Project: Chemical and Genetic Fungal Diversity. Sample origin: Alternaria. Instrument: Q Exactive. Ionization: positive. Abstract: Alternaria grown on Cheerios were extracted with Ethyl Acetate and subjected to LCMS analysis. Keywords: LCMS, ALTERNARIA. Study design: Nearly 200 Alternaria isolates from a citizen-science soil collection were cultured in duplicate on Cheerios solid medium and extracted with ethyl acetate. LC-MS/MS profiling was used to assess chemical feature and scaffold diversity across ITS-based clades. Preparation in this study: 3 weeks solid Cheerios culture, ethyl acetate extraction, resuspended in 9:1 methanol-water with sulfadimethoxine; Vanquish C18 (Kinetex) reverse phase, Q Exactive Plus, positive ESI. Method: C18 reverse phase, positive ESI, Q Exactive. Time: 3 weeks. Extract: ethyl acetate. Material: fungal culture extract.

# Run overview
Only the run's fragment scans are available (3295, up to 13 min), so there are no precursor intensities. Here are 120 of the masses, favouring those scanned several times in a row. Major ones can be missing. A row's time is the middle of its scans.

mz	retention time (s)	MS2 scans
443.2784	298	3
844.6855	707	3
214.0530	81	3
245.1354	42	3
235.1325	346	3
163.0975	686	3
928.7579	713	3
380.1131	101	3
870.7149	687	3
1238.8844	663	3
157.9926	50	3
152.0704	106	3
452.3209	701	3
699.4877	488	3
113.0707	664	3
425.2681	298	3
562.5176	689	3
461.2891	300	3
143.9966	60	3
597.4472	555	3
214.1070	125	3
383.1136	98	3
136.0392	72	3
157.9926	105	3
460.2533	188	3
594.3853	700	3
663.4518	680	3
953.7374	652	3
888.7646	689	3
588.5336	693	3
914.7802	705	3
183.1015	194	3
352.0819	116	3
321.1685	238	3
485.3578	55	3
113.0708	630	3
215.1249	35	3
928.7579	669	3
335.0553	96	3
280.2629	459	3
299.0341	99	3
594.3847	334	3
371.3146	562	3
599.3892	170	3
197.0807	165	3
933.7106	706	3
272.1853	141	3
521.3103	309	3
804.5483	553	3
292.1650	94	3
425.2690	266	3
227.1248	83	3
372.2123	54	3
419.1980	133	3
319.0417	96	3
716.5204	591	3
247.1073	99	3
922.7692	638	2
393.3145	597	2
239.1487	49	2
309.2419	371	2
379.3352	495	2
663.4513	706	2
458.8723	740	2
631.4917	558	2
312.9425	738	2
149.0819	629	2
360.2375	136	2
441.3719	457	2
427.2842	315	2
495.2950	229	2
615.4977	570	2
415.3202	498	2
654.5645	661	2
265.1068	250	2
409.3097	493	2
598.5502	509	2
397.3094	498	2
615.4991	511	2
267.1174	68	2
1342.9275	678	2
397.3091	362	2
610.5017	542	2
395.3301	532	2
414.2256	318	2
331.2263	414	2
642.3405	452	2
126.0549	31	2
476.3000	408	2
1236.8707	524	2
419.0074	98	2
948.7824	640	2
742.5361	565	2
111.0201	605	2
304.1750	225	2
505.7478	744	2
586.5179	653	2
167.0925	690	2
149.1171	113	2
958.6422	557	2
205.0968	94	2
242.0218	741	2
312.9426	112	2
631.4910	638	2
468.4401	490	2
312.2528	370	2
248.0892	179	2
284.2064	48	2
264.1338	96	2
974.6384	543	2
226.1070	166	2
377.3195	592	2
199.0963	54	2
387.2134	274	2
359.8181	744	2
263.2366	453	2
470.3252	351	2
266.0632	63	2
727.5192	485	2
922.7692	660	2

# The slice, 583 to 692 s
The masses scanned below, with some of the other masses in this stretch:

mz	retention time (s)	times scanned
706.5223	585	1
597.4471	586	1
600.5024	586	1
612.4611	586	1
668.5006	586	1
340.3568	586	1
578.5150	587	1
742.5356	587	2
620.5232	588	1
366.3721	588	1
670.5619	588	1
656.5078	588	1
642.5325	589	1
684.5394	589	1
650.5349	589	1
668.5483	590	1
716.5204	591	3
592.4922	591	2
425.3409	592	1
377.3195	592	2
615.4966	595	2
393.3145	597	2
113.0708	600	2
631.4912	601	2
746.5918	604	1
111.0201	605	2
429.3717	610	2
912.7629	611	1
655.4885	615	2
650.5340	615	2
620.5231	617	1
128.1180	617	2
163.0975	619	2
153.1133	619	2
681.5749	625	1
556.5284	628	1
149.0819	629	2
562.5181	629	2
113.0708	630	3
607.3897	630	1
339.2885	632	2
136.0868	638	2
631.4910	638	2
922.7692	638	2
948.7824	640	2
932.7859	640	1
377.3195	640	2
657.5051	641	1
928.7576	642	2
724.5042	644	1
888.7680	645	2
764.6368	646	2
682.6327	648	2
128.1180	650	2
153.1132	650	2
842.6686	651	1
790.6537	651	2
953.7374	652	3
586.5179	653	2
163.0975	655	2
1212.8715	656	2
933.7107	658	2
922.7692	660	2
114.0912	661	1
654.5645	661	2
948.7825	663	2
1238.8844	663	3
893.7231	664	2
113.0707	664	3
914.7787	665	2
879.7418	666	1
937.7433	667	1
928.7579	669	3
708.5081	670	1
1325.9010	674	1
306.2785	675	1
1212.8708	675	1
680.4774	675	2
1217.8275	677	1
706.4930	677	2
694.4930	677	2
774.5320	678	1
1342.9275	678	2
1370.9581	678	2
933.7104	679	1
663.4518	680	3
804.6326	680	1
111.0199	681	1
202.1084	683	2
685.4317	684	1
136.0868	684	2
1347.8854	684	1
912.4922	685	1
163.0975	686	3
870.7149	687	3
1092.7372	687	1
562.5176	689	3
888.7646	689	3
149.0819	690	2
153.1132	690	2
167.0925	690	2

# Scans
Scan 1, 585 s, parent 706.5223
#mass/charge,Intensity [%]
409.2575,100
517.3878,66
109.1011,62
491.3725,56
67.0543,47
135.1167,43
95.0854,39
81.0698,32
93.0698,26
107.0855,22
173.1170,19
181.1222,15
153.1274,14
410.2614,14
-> Tentative composition C41H72NO8+.
Assigned peaks: 67.0543 C5H7+; 81.0698 C6H9+; 93.0698 C7H9+; 95.0854 C7H11+; 107.0855 C8H11+; 109.1011 C8H13+; 135.1167 C10H15+; 153.1274 C10H17O+; 173.1170 C9H17O3+; 181.1222 C11H17O2+; 409.2575 C23H37O6+; 491.3725 C30H51O5+; 517.3878 C32H53O5+ (loss of C9H19NO3)

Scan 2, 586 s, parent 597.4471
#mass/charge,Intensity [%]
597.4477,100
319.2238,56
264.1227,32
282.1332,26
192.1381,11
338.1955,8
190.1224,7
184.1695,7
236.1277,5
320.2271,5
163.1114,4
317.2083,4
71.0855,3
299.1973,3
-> Tentative composition C36H62NaO5+.

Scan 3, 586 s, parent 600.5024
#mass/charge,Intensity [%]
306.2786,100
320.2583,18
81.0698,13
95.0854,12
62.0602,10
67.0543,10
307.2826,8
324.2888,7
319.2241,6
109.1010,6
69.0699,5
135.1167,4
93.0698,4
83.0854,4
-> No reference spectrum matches. No confident formula. By mass alone: 109.1010 C8H13+, 95.0854 C7H11+, 81.0698 C6H9+, 67.0543 C5H7+, 62.0602 C2H8NO+.

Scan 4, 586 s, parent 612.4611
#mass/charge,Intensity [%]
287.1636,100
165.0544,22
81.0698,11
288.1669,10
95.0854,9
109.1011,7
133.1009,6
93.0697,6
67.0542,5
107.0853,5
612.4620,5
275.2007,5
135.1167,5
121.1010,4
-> Tentative composition C38H62NO5+.
Assigned peaks: 67.0542 C5H7+; 81.0698 C6H9+; 93.0697 C7H9+; 95.0854 C7H11+; 107.0853 C8H11+; 109.1011 C8H13+; 121.1010 C9H13+; 133.1009 C10H13+; 135.1167 C10H15+; 165.0544 C9H9O3+; 275.2007 C18H27O2+; 287.1636 C18H23O3+; 612.4620 C38H62NO5+ precursor

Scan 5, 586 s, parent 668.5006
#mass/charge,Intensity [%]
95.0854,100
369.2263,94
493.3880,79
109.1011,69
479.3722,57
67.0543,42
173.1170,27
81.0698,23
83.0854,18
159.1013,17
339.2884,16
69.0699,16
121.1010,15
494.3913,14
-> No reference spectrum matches. No confident formula. By mass alone: 173.1170 C9H17O3+, 159.1013 C8H15O3+, 121.1010 C9H13+, 109.1011 C8H13+, 95.0854 C7H11+, 83.0854 C6H11+, 81.0698 C6H9+, 69.0699 C5H9+, 67.0543 C5H7+.

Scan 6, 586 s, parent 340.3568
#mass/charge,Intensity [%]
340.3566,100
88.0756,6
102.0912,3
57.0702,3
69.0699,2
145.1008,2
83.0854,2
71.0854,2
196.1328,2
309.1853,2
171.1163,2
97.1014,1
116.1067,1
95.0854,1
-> Tentatively Docosanamide, CCCCCCCCCCCCCCCCCCCCCC(N)=O or a related isomer (C22H45NO, [M+H]+). Class: Fatty Acyls.
Candidates for C22H45NO [M+H]+, with the chance of each: 0.39 Docosanamide, CCCCCCCCCCCCCCCCCCCCCC(N)=O; 0.61 something else
Assigned peaks: 57.0702 C4H9+; 69.0699 C5H9+; 71.0854 C5H11+; 83.0854 C6H11+; 88.0756 C4H10NO+; 95.0854 C7H11+; 97.1014 C7H13+; 102.0912 C5H12NO+; 116.1067 C6H14NO+; 340.3566 C22H46NO+ precursor

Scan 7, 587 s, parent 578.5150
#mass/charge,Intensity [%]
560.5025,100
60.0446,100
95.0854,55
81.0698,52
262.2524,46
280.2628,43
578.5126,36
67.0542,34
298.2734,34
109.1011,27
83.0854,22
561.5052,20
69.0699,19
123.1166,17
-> Likely formula C36H67NO4 ([M+H]+, ion C36H68NO4+).
Assigned peaks: 60.0446 C2H6NO+; 67.0542 C5H7+; 69.0699 C5H9+; 81.0698 C6H9+; 83.0854 C6H11+; 95.0854 C7H11+; 109.1011 C8H13+; 123.1166 C9H15+; 262.2524 C18H32N+; 280.2628 C18H34NO+; 298.2734 C18H36NO2+; 560.5025 C36H66NO3+ (loss of H2O); 578.5126 C36H68NO4+ precursor

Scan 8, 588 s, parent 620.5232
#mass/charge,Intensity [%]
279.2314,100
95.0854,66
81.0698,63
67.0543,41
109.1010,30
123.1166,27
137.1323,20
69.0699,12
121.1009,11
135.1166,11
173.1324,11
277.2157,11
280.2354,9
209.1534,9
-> Likely formula C38H66O5 ([M+NH4]+, ion C38H70NO5+).
Assigned peaks: 67.0543 C5H7+; 69.0699 C5H9+; 81.0698 C6H9+; 95.0854 C7H11+; 109.1010 C8H13+; 121.1009 C9H13+; 123.1166 C9H15+; 135.1166 C10H15+; 137.1323 C10H17+; 173.1324 C13H17+; 209.1534 C13H21O2+; 277.2157 C18H29O2+; 279.2314 C18H31O2+

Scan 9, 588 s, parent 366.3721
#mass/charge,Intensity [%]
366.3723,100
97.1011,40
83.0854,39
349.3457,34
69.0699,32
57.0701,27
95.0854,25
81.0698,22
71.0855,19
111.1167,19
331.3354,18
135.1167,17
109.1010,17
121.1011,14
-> Likely formula C24H47NO ([M+H]+, ion C24H48NO+). Class: Fatty Acyls.
Assigned peaks: 57.0701 C4H9+; 69.0699 C5H9+; 71.0855 C5H11+; 81.0698 C6H9+; 83.0854 C6H11+; 95.0854 C7H11+; 97.1011 C7H13+; 109.1010 C8H13+; 111.1167 C8H15+; 121.1011 C9H13+; 135.1167 C10H15+; 331.3354 C24H43+ (loss of H2O + NH3); 349.3457 C24H45O+ (loss of NH3); 366.3723 C24H48NO+ precursor

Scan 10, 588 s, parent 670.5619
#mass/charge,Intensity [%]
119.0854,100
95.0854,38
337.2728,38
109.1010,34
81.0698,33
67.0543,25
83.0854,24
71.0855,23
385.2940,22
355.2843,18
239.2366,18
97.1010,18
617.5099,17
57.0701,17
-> Likely formula C39H72O7 ([M+NH4]+, ion C39H76NO7+).
Assigned peaks: 57.0701 C4H9+; 67.0543 C5H7+; 71.0855 C5H11+; 81.0698 C6H9+; 83.0854 C6H11+; 95.0854 C7H11+; 97.1010 C7H13+; 109.1010 C8H13+; 119.0854 C9H11+; 239.2366 C16H31O+; 337.2728 C21H37O3+; 355.2843 C21H39O4+; 385.2940 C22H41O5+

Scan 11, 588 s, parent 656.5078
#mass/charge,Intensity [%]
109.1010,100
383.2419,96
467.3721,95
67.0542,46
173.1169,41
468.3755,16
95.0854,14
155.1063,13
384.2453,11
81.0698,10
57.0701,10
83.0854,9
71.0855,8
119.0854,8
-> Tentative composition C37H70NO8+.
Assigned peaks: 57.0701 C4H9+; 67.0542 C5H7+; 71.0855 C5H11+; 81.0698 C6H9+; 83.0854 C6H11+; 95.0854 C7H11+; 109.1010 C8H13+; 119.0854 C9H11+; 155.1063 C9H15O2+; 173.1169 C9H17O3+; 383.2419 C21H35O6+; 467.3721 C28H51O5+ (loss of C9H19NO3)

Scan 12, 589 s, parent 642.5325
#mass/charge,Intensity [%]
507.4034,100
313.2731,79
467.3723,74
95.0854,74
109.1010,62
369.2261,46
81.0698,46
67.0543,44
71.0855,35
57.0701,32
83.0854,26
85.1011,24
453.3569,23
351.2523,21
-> Tentative composition C37H72NO7+.
Assigned peaks: 57.0701 C4H9+; 67.0543 C5H7+; 71.0855 C5H11+; 81.0698 C6H9+; 83.0854 C6H11+; 85.1011 C6H13+; 95.0854 C7H11+; 109.1010 C8H13+; 313.2731 C19H37O3+; 351.2523 C21H35O4+; 453.3569 C27H49O5+ (loss of C10H23NO2); 467.3723 C28H51O5+ (loss of C9H21NO2)

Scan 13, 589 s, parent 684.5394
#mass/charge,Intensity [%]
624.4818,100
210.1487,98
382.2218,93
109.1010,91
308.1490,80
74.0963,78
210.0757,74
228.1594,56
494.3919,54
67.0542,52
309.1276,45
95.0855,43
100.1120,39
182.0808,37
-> Tentative composition C39H74NO8+. A better scan would help confirm this.
Assigned peaks: 67.0542 C5H7+; 74.0963 C4H12N+; 95.0855 C7H11+; 100.1120 C6H14N+; 109.1010 C8H13+; 182.0808 C9H12NO3+; 210.0757 C10H12NO4+; 210.1487 C12H20NO2+; 228.1594 C12H22NO3+; 308.1490 C16H22NO5+; 624.4818 C36H66NO7+ (loss of C3H8O)

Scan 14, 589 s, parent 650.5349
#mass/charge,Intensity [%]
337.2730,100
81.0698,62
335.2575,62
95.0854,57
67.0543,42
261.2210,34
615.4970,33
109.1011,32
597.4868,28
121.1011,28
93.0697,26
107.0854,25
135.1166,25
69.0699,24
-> Tentative composition C39H72NO6+.
Assigned peaks: 67.0543 C5H7+; 69.0699 C5H9+; 81.0698 C6H9+; 93.0697 C7H9+; 95.0854 C7H11+; 107.0854 C8H11+; 109.1011 C8H13+; 121.1011 C9H13+; 135.1166 C10H15+; 261.2210 C18H29O+; 335.2575 C21H35O3+; 337.2730 C21H37O3+; 597.4868 C39H65O4+ (loss of 2 H2O + NH3); 615.4970 C39H67O5+ (loss of H2O + NH3)

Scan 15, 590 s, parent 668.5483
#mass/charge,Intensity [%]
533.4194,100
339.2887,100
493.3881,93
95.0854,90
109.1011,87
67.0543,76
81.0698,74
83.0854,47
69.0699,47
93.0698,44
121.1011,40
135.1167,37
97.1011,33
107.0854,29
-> Tentative composition C39H74NO7+.
Assigned peaks: 67.0543 C5H7+; 69.0699 C5H9+; 81.0698 C6H9+; 83.0854 C6H11+; 93.0698 C7H9+; 95.0854 C7H11+; 97.1011 C7H13+; 107.0854 C8H11+; 109.1011 C8H13+; 121.1011 C9H13+; 135.1167 C10H15+; 339.2887 C21H39O3+; 493.3881 C30H53O5+ (loss of C9H21NO2)

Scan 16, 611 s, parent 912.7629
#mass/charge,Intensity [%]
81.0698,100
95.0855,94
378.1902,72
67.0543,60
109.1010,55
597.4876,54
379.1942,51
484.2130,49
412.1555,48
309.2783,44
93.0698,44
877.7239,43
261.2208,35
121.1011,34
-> Ion formula C57H102NO7+; adduct and structure open.
Assigned peaks: 67.0543 C5H7+; 81.0698 C6H9+; 93.0698 C7H9+; 95.0855 C7H11+; 109.1010 C8H13+; 121.1011 C9H13+; 261.2208 C18H29O+; 309.2783 C20H37O2+; 378.1902 C20H28NO6+; 597.4876 C39H65O4+; 877.7239 C57H97O6+ (loss of H2O + NH3)

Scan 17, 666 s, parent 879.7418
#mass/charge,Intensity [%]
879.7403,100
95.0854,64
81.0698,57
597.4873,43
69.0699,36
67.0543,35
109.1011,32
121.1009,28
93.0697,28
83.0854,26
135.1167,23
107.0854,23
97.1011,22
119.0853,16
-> Likely formula C57H98O6 ([M+H]+, ion C57H99O6+). Class: Glycerolipids.
Assigned peaks: 67.0543 C5H7+; 69.0699 C5H9+; 81.0698 C6H9+; 83.0854 C6H11+; 93.0697 C7H9+; 95.0854 C7H11+; 97.1011 C7H13+; 107.0854 C8H11+; 109.1011 C8H13+; 119.0853 C9H11+; 121.1009 C9H13+; 135.1167 C10H15+; 597.4873 C39H65O4+; 879.7403 C57H99O6+ precursor

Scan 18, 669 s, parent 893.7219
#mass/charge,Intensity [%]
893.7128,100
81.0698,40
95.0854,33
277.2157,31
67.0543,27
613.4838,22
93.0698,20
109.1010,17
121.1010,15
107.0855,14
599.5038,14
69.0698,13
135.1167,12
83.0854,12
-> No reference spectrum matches. No confident formula. By mass alone: 135.1167 C10H15+, 121.1010 C9H13+, 109.1010 C8H13+, 107.0855 C8H11+, 95.0854 C7H11+, 93.0698 C7H9+, 83.0854 C6H11+, 81.0698 C6H9+, 69.0698 C5H9+, 67.0543 C5H7+.

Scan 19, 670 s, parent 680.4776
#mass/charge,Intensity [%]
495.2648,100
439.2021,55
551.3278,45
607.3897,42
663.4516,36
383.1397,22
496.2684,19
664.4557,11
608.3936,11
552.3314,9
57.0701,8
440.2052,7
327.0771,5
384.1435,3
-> [M+NH4]+ of C42H63O4P, probably Tris(2,4-di-tert-butylphenyl)phosphate, CC(C)(C)c1ccc(OP(=O)(Oc2ccc(C(C)(C)C)cc2C(C)(C)C)Oc2ccc(C(C)(C)C)cc2C(C)(C)C)c(C(C)(C)C)c1. Class: Organic phosphoric acids and derivatives.
Candidates for C42H63O4P [M+NH4]+, with the chance of each: 0.86 Tris(2,4-di-tert-butylphenyl)phosphate, CC(C)(C)c1ccc(OP(=O)(Oc2ccc(C(C)(C)C)cc2C(C)(C)C)Oc2ccc(C(C)(C)C)cc2C(C)(C)C)c(C(C)(C)C)c1; 0.14 something else
Assigned peaks: 57.0701 C4H9+ (piece *C(C)(C)C); 327.0771 C18H16O4P+; 383.1397 C22H24O4P+; 439.2021 C26H32O4P+; 495.2648 C30H40O4P+ (loss of C12H27N); 551.3278 C34H48O4P+ (loss of C8H19N); 607.3897 C38H56O4P+ (loss of C4H11N); 663.4516 C42H64O4P+ (loss of NH3)

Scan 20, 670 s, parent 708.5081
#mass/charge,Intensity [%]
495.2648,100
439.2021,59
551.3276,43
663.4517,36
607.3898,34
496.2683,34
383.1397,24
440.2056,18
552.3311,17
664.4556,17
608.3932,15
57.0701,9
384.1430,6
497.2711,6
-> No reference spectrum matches. Tentative formulas, best first: C46H66N3O3+ 0.15. Mass differences fit C2H7N to 663.4517. By mass alone: 57.0701 C4H9+.

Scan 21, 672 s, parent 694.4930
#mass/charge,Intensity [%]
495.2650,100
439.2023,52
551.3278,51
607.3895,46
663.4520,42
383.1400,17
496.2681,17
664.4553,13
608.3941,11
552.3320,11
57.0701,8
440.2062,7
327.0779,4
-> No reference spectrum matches. No confident formula. Mass differences fit CH5N to 663.4520. By mass alone: 57.0701 C4H9+.

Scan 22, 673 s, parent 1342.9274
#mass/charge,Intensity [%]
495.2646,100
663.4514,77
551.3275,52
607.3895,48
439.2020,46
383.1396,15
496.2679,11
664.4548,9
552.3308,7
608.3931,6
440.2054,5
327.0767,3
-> Tentative composition C84H130NO8P2+. This ion alone may not settle the call. Much of the strong signal is not assigned to this ion.

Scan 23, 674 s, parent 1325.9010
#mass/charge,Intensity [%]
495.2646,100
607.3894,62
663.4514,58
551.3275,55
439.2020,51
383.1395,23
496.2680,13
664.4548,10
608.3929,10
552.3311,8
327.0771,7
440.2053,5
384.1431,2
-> Tentative composition C84H127O8P2+. This ion alone may not settle the call. Much of the strong signal is not assigned to this ion.

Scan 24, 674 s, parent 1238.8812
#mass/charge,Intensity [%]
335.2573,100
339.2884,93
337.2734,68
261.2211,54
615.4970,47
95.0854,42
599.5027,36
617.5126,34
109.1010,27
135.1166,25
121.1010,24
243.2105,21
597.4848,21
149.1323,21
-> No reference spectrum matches. No confident formula. By mass alone: 149.1323 C11H17+, 135.1166 C10H15+, 121.1010 C9H13+, 109.1010 C8H13+, 95.0854 C7H11+.

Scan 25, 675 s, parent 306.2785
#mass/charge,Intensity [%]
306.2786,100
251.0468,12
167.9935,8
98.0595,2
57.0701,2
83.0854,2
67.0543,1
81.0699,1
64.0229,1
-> Tentative composition C20H36NO+.

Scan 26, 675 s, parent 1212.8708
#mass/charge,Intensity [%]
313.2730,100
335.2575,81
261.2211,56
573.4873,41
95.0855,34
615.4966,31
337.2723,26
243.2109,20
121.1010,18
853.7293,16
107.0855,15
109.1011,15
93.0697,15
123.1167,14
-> Tentatively CCCCCCCCCCCCCCCCCC(=O)OC1C(O)C(CO)OC(OC2OC(CO)C(O)C(O)C2OS(=O)(=O)O)C1OC(=O)C(C)CC(C)CC(C)CC(C)CC(C)CC(C)C(O)CCCCCCCCCCCCCCC or a related isomer (C64H122O17S, [M+NH4]+).
Assigned peaks: 93.0697 C7H9+; 95.0855 C7H11+; 107.0855 C8H11+; 109.1011 C8H13+; 121.1010 C9H13+; 123.1167 C9H15+; 243.2109 C18H27+; 261.2211 C18H29O+; 313.2730 C19H37O3+; 335.2575 C21H35O3+; 337.2723 C21H37O3+; 853.7293 C52H101O6S+

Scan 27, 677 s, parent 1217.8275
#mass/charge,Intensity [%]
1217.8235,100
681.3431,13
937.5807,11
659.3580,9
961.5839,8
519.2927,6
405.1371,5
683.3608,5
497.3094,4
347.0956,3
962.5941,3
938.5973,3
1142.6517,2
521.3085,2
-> Appears at about the same time as scan 26, and together they fit one molecule, C64H122O17S, as [M+NH4]+ there and [M+Na]+ here. That would make the ion C64H122NaO17S+.

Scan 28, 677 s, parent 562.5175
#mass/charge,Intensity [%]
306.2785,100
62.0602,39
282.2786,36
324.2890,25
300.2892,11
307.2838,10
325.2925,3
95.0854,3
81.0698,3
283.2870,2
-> Likely formula C36H67NO3 ([M+H]+, ion C36H68NO3+). Class: Fatty Acyls.
Candidates for C36H67NO3 [M+H]+, with the chance of each: 0.15 CCCCCC=CCC=CCCCCCCCC(=O)NCCOC(=O)CCCCCCCCCCCCCCC (in silico); 0.07 N-hexadecanoyl-N-(2-hydroxyethyl)octadeca-9,12-dienamide, CCCCCC=CCC=CCCCCCCCC(=O)N(CCO)C(=O)CCCCCCCCCCCCCCC; 0.06 2-(hexadecanoylamino)ethyl (9Z,12Z)-octadeca-9,12-dienoate, CCCCCC=CCC=CCCCCCCCC(=O)OCCNC(=O)CCCCCCCCCCCCCCC; 0.72 something else
Assigned peaks: 62.0602 C2H8NO+; 282.2786 C18H36NO+; 300.2892 C18H38NO2+; 306.2785 C20H36NO+; 324.2890 C20H38NO2+

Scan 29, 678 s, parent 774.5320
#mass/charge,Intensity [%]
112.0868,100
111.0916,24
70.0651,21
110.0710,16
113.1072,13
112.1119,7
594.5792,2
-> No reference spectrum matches. No confident formula. By mass alone: 113.1072 C6H13N2+, 112.1119 C7H14N+, 112.0868 C5H10N3+, 111.0916 C6H11N2+, 110.0710 C5H8N3+, 70.0651 C4H8N+.

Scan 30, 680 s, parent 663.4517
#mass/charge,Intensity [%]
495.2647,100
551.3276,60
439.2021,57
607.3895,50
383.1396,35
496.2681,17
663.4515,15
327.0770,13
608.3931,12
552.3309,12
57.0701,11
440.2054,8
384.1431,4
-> [M+H]+ of Tris(2,4-di-tert-butylphenyl)phosphate (C42H63O4P); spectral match. CC(C)(C)c1ccc(OP(=O)(Oc2ccc(C(C)(C)C)cc2C(C)(C)C)Oc2ccc(C(C)(C)C)cc2C(C)(C)C)c(C(C)(C)C)c1.
Assigned peaks: 327.0770 C18H16O4P+; 383.1396 C22H24O4P+; 439.2021 C26H32O4P+; 495.2647 C30H40O4P+ (loss of C12H24); 551.3276 C34H48O4P+ (loss of C8H16); 607.3895 C38H56O4P+ (loss of C4H8); 663.4515 C42H64O4P+ precursor

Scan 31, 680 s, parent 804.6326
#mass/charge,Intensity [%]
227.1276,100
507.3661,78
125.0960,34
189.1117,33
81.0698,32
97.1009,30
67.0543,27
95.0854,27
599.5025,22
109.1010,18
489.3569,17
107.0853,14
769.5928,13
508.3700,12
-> Tentative composition C48H86NO8+.
Assigned peaks: 67.0543 C5H7+; 81.0698 C6H9+; 95.0854 C7H11+; 97.1009 C7H13+; 107.0853 C8H11+; 109.1010 C8H13+; 125.0960 C8H13O+; 189.1117 C9H17O4+; 227.1276 C12H19O4+; 489.3569 C30H49O5+; 507.3661 C30H51O6+; 599.5025 C39H67O4+

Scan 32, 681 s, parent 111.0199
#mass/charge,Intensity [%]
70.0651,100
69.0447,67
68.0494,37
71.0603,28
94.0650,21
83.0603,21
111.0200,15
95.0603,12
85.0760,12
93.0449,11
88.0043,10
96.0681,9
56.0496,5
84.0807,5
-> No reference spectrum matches. No confident formula.

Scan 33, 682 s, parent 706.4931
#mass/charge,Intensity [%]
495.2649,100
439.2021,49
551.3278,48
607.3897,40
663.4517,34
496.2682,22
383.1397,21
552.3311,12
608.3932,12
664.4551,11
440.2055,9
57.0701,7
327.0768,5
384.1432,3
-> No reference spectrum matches. Tentative formulas, best first: C46H64N3O3+ 0.33. By mass alone: 57.0701 C4H9+.

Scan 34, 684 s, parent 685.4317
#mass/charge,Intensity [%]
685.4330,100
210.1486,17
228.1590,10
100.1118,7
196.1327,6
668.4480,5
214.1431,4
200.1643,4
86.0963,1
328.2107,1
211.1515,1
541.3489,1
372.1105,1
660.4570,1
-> Appears at about the same time as scan 30, and the two masses fit one molecule, C42H63O4P, as [M+H]+ there and [M+Na]+ here. So this ion is probably C42H63NaO4P+.

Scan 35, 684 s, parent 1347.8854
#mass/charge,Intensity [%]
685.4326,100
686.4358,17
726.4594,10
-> Tentative composition C84H126NaO8P2+. This ion alone may not settle the call. Much of the strong signal is not assigned to this ion.

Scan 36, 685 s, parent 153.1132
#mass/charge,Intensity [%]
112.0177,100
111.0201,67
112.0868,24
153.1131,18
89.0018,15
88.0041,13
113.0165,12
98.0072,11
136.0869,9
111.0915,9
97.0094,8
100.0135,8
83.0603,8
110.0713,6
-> Ion formula C7H13N4+; adduct and structure open. A better scan would help confirm this. Much of the strong signal is not assigned to this ion.

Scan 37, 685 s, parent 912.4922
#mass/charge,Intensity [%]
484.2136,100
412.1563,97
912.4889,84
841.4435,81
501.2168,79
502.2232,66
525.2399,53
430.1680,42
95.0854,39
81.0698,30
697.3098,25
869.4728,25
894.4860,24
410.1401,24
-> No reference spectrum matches. No confident formula. By mass alone: 95.0854 C7H11+, 81.0698 C6H9+.

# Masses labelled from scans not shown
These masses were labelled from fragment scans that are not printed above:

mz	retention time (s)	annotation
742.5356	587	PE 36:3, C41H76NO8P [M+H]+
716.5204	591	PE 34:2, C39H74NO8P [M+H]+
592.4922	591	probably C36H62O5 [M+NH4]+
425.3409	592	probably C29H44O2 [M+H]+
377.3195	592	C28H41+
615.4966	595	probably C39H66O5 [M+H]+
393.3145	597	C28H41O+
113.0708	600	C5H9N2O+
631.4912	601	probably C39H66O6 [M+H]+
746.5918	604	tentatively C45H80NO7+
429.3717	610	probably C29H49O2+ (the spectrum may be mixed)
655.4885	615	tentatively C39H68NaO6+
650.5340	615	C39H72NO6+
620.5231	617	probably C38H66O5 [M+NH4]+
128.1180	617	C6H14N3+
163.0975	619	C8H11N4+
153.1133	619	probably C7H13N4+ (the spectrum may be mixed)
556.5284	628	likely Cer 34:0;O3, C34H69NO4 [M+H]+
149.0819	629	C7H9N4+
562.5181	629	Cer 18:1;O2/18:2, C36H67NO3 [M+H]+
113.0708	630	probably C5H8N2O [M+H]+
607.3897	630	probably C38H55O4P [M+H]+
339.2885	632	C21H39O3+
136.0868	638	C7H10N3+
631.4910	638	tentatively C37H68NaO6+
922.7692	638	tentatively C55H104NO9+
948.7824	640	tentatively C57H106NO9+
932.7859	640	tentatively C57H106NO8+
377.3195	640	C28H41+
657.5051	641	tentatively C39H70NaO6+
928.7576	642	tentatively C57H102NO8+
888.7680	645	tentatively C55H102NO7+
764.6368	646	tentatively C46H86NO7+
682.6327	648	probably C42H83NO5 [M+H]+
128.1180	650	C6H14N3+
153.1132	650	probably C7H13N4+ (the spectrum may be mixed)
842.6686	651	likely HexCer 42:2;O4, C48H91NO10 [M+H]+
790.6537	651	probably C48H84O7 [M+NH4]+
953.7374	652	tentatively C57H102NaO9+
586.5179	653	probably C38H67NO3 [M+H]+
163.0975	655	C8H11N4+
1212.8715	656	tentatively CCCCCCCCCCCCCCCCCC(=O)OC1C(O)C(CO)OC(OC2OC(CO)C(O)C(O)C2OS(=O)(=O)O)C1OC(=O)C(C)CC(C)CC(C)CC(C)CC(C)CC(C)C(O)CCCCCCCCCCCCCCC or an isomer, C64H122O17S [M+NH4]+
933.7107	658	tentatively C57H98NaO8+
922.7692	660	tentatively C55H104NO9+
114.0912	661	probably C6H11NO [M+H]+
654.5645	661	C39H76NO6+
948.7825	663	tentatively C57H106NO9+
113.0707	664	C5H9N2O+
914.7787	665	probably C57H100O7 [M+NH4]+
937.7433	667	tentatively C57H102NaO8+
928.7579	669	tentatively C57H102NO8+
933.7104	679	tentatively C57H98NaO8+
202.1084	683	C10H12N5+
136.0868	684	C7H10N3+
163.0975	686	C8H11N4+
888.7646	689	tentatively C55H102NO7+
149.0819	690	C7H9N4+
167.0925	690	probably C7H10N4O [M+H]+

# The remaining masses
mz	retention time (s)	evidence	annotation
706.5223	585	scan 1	tentatively C41H72NO8+
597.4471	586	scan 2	tentatively C36H62NaO5+
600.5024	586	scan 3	unknown
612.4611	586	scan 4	tentatively C38H62NO5+
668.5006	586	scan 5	unknown
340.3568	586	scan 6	tentatively Docosanamide or an isomer, C22H45NO [M+H]+, usually a lab contaminant
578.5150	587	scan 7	probably C36H67NO4 [M+H]+
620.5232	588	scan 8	probably C38H66O5 [M+NH4]+
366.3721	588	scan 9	probably C24H47NO [M+H]+
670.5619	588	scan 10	probably C39H72O7 [M+NH4]+
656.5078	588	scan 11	tentatively C37H70NO8+
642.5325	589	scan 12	tentatively C37H72NO7+
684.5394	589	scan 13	tentatively C39H74NO8+
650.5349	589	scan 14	tentatively C39H72NO6+
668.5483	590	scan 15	tentatively C39H74NO7+
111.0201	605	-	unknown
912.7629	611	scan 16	C57H102NO7+
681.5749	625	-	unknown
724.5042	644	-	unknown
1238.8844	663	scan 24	unknown
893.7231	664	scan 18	unknown
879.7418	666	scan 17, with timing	probably [M+H-H2O]+ of the molecule that gives 914.7787 (C57H100O7)
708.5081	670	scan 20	unknown
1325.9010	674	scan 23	tentatively C84H127O8P2+ (the spectrum may be mixed)
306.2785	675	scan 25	tentatively C20H36NO+
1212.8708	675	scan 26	tentatively CCCCCCCCCCCCCCCCCC(=O)OC1C(O)C(CO)OC(OC2OC(CO)C(O)C(O)C2OS(=O)(=O)O)C1OC(=O)C(C)CC(C)CC(C)CC(C)CC(C)CC(C)C(O)CCCCCCCCCCCCCCC or an isomer, C64H122O17S [M+NH4]+
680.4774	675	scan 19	likely Tris(2,4-di-tert-butylphenyl)phosphate, C42H63O4P [M+NH4]+, usually a lab contaminant
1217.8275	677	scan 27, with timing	probably [M+Na]+ of the molecule that gives 1212.8708 (C64H122O17S)
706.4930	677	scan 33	unknown
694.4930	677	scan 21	unknown
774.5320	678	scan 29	unknown
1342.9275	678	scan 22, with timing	probably [2M+NH4]+ of the molecule that gives 663.4518 (putatively Tris(2,4-di-tert-butylphenyl)phosphate), usually a lab contaminant
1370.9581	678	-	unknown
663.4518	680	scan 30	putatively Tris(2,4-di-tert-butylphenyl)phosphate, C42H63O4P [M+H]+, usually a lab contaminant
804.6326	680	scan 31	tentatively C48H86NO8+
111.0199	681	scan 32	unknown
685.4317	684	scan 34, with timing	probably [M+Na]+ of the molecule that gives 663.4518 (putatively Tris(2,4-di-tert-butylphenyl)phosphate), usually a lab contaminant
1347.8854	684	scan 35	tentatively C84H126NaO8P2+ (the spectrum may be mixed)
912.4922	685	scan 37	unknown
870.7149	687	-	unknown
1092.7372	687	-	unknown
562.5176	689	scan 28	probably C36H67NO3 [M+H]+
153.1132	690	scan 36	probably C7H13N4+ (the spectrum may be mixed)

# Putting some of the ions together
- At 665 s, 2 masses probably come from one molecule, C57H100O7: 914.7787 [M+NH4]+ and 879.7418 [M+H-H2O]+.
- At 675 s, 2 masses probably come from one molecule, tentatively CCCCCCCCCCCCCCCCCC(=O)OC1C(O)C(CO)OC(OC2OC(CO)C(O)C(O)C2OS(=O)(=O)O)C1OC(=O)C(C)CC(C)CC(C)CC(C)CC(C)CC(C)C(O)CCCCCCCCCCCCCCC or an isomer (C64H122O17S): 1212.8708 [M+NH4]+ and 1217.8275 [M+Na]+.
- At 680 s, 3 masses probably come from one molecule, putatively Tris(2,4-di-tert-butylphenyl)phosphate (C42H63O4P), usually a lab contaminant: 663.4518 [M+H]+, 685.4317 [M+Na]+ and 1342.9275 [2M+NH4]+.